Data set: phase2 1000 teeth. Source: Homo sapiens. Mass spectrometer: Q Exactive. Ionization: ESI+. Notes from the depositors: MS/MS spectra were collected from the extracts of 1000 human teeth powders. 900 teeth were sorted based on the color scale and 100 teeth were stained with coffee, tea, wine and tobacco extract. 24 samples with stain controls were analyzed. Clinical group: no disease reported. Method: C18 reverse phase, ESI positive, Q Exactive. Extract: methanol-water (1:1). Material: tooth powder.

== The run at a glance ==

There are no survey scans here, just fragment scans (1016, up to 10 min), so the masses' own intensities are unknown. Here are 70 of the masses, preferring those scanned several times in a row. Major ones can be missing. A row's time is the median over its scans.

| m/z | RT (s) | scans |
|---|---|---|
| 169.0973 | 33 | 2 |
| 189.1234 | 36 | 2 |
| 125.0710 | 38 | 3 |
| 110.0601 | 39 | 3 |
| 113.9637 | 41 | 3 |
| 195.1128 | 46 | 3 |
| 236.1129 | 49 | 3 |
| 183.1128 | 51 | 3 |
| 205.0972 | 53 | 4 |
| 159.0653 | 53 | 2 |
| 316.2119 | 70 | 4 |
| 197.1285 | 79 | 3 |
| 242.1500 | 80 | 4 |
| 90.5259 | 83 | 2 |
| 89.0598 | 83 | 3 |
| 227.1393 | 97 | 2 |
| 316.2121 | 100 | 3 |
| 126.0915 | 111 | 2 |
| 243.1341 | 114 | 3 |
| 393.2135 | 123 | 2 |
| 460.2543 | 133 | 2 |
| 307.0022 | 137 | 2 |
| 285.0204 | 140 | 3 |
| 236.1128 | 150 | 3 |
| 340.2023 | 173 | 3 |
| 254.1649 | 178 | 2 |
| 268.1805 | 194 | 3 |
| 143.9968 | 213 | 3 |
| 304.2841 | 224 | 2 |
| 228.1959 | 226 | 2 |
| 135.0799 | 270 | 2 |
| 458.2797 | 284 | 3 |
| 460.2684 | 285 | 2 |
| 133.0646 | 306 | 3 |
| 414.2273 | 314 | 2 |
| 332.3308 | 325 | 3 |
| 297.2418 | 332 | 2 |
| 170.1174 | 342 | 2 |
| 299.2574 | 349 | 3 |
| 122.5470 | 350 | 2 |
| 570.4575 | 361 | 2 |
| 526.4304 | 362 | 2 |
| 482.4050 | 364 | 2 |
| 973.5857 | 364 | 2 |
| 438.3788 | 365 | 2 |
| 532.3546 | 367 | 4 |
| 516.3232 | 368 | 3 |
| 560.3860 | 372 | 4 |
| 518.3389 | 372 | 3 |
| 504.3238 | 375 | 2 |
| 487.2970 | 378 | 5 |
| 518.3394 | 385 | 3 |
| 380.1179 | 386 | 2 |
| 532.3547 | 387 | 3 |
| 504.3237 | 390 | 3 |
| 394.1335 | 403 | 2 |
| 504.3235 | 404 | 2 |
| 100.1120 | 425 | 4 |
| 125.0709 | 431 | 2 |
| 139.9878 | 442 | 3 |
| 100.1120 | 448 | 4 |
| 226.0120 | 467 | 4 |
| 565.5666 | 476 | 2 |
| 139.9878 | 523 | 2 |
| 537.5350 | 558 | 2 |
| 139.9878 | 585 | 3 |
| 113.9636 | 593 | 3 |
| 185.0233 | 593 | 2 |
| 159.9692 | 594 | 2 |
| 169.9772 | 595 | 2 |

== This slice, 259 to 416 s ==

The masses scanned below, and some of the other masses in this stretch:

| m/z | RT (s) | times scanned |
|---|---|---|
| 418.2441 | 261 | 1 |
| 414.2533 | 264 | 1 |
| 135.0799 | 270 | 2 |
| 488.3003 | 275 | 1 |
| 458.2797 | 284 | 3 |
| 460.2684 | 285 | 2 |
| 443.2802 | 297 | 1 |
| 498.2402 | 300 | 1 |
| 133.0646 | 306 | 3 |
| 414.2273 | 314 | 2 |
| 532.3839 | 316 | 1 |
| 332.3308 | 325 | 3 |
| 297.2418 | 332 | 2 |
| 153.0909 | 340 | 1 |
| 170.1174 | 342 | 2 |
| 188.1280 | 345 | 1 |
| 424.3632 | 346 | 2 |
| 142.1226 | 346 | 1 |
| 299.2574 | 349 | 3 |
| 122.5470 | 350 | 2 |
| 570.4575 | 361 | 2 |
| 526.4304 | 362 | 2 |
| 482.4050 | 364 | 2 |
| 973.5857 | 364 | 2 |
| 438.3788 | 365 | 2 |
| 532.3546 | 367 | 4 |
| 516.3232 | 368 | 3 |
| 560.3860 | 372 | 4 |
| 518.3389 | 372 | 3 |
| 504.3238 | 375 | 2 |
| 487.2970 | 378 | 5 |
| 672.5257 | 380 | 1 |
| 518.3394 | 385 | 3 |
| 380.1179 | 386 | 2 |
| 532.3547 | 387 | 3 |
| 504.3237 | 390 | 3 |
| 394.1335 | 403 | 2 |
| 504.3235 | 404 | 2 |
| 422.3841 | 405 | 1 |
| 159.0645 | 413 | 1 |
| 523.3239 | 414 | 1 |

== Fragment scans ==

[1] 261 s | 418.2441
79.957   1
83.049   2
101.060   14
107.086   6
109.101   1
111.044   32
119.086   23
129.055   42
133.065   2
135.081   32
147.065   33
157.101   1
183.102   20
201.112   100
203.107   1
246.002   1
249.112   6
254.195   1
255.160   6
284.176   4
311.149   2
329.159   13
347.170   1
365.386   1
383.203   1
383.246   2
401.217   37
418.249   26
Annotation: Ion formula C20H36NO8+; adduct and structure open. Confidence 1.00.
Fragment ions: 101.060: C5H9O2+; 107.086: C8H11+; 111.044: C6H7O2+; 119.086: C9H11+; 129.055: C6H9O3+; 135.081: C9H11O+; 147.065: C6H11O4+; 183.102: C10H15O3+; 201.112: C10H17O4+; 255.160: C14H23O4+; 329.159: C16H25O7+; 401.217: C20H33O8+

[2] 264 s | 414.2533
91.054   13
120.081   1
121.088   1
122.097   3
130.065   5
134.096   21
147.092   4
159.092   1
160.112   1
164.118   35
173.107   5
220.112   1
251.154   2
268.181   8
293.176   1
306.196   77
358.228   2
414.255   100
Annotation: Ion C27H32N3O+, likely [M+H]+ of C27H31N3O; structure open. Confidence 0.79.
Fragment ions: 91.054: C7H7+; 130.065: C9H8N+; 134.096: C9H12N+; 147.092: C9H11N2+; 164.118: C9H14N3+; 173.107: C11H13N2+; 268.181: C17H22N3+; 306.196: C20H24N3+; 414.255: C27H32N3O+ precursor

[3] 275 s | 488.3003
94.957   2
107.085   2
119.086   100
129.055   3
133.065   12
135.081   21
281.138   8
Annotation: Best ion formula, uncertain: C28H42NO6+. Confidence 0.77.
Fragment ions: 119.086: C9H11+; 133.065: C9H9O+; 135.081: C9H11O+; 281.138: C15H21O5+

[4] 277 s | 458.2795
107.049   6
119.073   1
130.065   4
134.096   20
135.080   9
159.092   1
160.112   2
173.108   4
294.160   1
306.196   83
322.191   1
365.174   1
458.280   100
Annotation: Ion formula C29H36N3O2+; adduct and structure open. Confidence 0.97. Likely class: Diazinanes.
Fragment ions: 107.049: C7H7O+; 130.065: C9H8N+; 134.096: C9H12N+; 135.080: C9H11O+; 173.108: C11H13N2+; 306.196: C20H24N3+; 458.280: C29H36N3O2+ precursor

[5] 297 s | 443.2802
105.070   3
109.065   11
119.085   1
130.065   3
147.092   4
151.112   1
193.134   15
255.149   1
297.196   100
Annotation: Ion C28H35N4O+, likely [M+H]+ of C28H34N4O; structure open. Confidence 0.94.
Fragment ions: 109.065: C7H9O+; 193.134: C11H17N2O+; 297.196: C19H25N2O+

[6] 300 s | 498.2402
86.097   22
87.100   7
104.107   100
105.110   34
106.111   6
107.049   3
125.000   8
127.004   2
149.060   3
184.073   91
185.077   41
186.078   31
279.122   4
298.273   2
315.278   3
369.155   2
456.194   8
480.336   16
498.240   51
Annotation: By mass alone: 104.107 C5H14NO+, 86.097 C5H12N+. Commonly read as 104.107 (choline), though other structures fit. Formula: undetermined. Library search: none.

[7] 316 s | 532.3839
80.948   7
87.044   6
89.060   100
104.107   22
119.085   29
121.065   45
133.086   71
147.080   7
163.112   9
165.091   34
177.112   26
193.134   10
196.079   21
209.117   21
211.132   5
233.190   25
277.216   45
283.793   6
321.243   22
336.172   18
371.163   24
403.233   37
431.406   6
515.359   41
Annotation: Ion formula C28H54NO8+; adduct and structure open. Confidence 1.00. Likely class: Benzene and substituted derivatives.
Fragment ions: 87.044: C4H7O2+; 119.085: C9H11+; 121.065: C8H9O+; 147.080: C10H11O+; 163.112: C11H15O+; 165.091: C10H13O2+; 209.117: C12H17O3+; 211.132: C12H19O3+; 233.190: C16H25O+; 277.216: C18H29O2+; 403.233: C20H35O8+; 515.359: C28H51O8+

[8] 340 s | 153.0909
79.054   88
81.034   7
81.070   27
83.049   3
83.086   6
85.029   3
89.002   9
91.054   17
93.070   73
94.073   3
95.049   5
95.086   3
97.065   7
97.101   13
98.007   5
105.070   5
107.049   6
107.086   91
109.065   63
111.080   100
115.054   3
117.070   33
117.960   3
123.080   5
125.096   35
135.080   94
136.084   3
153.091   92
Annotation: Ion formula C9H13O2+; adduct and structure open. Confidence 1.00.
Fragment ions: 79.054: C6H7+; 81.034: C5H5O+; 81.070: C6H9+; 83.086: C6H11+; 91.054: C7H7+; 93.070: C7H9+; 95.049: C6H7O+; 97.065: C6H9O+; 97.101: C7H13+; 105.070: C8H9+; 107.049: C7H7O+; 107.086: C8H11+; 109.065: C7H9O+; 111.080: C7H11O+; 117.070: C9H9+; 123.080: C8H11O+; 125.096: C8H13O+; 135.080: C9H11O+; 153.091: C9H13O2+ precursor

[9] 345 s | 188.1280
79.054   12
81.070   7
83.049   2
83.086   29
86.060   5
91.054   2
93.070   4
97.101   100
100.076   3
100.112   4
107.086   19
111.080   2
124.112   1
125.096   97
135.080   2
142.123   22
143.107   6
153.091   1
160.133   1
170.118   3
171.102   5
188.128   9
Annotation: Ion C9H18NO3+, likely [M+H]+ of C9H17NO3; structure open. Confidence 0.92.
Fragment ions: 79.054: C6H7+; 81.070: C6H9+; 83.086: C6H11+; 86.060: C4H8NO+; 97.101: C7H13+; 100.112: C6H14N+; 107.086: C8H11+; 125.096: C8H13O+; 142.123: C8H16NO+; 143.107: C8H15O2+; 171.102: C9H15O3+; 188.128: C9H18NO3+ precursor

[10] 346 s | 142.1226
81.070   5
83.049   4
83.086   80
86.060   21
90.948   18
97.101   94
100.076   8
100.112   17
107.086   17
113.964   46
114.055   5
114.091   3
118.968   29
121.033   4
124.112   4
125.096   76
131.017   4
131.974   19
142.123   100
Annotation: Ion formula C8H16NO+; adduct and structure open. Confidence 1.00.
Fragment ions: 81.070: C6H9+; 83.049: C5H7O+; 83.086: C6H11+; 86.060: C4H8NO+; 97.101: C7H13+; 100.076: C5H10NO+; 100.112: C6H14N+; 107.086: C8H11+; 124.112: C8H14N+; 125.096: C8H13O+; 142.123: C8H16NO+ precursor

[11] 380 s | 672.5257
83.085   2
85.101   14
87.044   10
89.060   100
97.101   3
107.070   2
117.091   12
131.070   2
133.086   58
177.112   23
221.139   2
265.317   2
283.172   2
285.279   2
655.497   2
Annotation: Tentatively CCCCCCCCCCCCCCOCCOCCOCCOCCOCCOCCOCCOCCOCCOCCO or a related isomer (C34H70O11, [M+NH4]+). Confidence 0.57. Likely class: Organooxygen compounds.
Fragment ions: 85.101: C6H13+; 87.044: C4H7O2+; 89.060: C4H9O2+; 117.091: C6H13O2+; 133.086: C6H13O3+; 177.112: C8H17O4+

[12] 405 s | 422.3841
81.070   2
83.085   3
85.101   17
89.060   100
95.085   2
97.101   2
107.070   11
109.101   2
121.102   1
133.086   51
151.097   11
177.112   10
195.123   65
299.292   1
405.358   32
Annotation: Tentatively 2-[2-[2-(2-pentadecoxyethoxy)ethoxy]ethoxy]ethanol, CCCCCCCCCCCCCCCOCCOCCOCCOCCO or a related isomer (C23H48O5, [M+NH4]+). Confidence 0.52. Likely class: Organooxygen compounds.
Fragment ions: 85.101: C6H13+; 107.070: C4H11O3+; 151.097: C6H15O4+; 195.123: C8H19O5+; 405.358: C23H49O5+

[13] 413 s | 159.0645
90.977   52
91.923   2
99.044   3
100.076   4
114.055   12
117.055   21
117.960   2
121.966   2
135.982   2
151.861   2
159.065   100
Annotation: Best ion formula, uncertain: C7H11O4+.

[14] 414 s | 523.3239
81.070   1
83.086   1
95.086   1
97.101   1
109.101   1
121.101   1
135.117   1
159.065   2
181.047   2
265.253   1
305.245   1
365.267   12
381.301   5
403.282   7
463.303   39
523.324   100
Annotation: Ion C27H48NaO8+, likely [M+Na]+ of C27H48O8; structure open. Confidence 1.00.
Fragment ions: 159.065: C7H11O4+; 181.047: C7H10NaO4+; 365.267: C20H38NaO4+; 381.301: C23H41O4+; 403.282: C23H40NaO4+; 463.303: C25H44NaO6+; 523.324: C27H48NaO8+ precursor

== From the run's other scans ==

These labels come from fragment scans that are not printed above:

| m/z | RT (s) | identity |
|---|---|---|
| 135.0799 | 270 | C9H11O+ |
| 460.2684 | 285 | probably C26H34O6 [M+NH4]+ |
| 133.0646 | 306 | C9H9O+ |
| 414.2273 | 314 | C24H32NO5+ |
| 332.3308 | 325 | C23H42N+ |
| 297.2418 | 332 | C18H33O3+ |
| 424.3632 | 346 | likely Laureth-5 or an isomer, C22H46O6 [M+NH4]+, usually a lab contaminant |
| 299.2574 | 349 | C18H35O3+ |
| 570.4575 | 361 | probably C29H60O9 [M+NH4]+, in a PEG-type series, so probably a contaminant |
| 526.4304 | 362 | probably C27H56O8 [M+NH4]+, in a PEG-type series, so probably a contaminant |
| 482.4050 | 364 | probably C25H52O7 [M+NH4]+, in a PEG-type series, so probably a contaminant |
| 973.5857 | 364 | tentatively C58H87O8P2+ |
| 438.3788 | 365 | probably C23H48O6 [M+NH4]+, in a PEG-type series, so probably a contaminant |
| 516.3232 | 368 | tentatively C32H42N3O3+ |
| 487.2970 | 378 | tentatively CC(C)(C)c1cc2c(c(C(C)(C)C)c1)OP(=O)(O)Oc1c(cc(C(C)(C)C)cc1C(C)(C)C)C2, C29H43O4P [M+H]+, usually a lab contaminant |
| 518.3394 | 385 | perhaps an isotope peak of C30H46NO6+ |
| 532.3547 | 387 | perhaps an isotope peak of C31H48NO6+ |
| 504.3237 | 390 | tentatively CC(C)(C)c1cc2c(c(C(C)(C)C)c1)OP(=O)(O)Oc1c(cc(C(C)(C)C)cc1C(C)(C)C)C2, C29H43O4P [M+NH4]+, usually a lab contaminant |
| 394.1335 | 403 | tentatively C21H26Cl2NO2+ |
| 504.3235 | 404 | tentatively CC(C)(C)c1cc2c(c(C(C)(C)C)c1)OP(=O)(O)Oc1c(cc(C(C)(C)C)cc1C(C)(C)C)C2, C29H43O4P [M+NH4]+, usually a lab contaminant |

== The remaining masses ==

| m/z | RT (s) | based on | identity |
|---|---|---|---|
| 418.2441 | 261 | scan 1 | C20H36NO8+ |
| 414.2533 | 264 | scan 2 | probably C27H31N3O [M+H]+ |
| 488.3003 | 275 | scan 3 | tentatively C28H42NO6+ |
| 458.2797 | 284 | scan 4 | C29H36N3O2+ |
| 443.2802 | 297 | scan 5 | probably C28H34N4O [M+H]+ |
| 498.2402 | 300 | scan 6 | unlabelled |
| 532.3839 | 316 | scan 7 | C28H54NO8+ |
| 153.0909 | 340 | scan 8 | C9H13O2+ |
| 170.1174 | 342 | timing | probably [M+H-H2O]+ of the molecule that gives 188.1280 (C9H17NO3) |
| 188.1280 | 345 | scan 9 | probably C9H17NO3 [M+H]+ |
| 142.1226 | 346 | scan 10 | C8H16NO+ |
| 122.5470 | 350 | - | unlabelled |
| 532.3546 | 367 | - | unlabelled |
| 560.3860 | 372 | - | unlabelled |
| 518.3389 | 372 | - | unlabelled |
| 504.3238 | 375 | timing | probably [M+NH4]+ of the molecule that gives 487.2970 (C29H43O4P), usually a lab contaminant |
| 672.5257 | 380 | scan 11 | tentatively CCCCCCCCCCCCCCOCCOCCOCCOCCOCCOCCOCCOCCOCCOCCO or an isomer, C34H70O11 [M+NH4]+, usually a lab contaminant |
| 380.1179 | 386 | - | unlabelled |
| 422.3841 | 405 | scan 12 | tentatively 2-[2-[2-(2-pentadecoxyethoxy)ethoxy]ethoxy]ethanol or an isomer, C23H48O5 [M+NH4]+, usually a lab contaminant |
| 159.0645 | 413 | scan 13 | tentatively C7H11O4+ |
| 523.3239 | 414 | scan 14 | probably C27H48O8 [M+Na]+ |

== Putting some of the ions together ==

- At 345 s, 2 masses probably come from one molecule, C9H17NO3: 188.1280 [M+H]+ and 170.1174 [M+H-H2O]+.
- At 378 s, 2 masses probably come from one molecule, tentatively CC(C)(C)c1cc2c(c(C(C)(C)C)c1)OP(=O)(O)Oc1c(cc(C(C)(C)C)cc1C(C)(C)C)C2 (C29H43O4P), usually a lab contaminant: 487.2970 [M+H]+ and 504.3238 [M+NH4]+.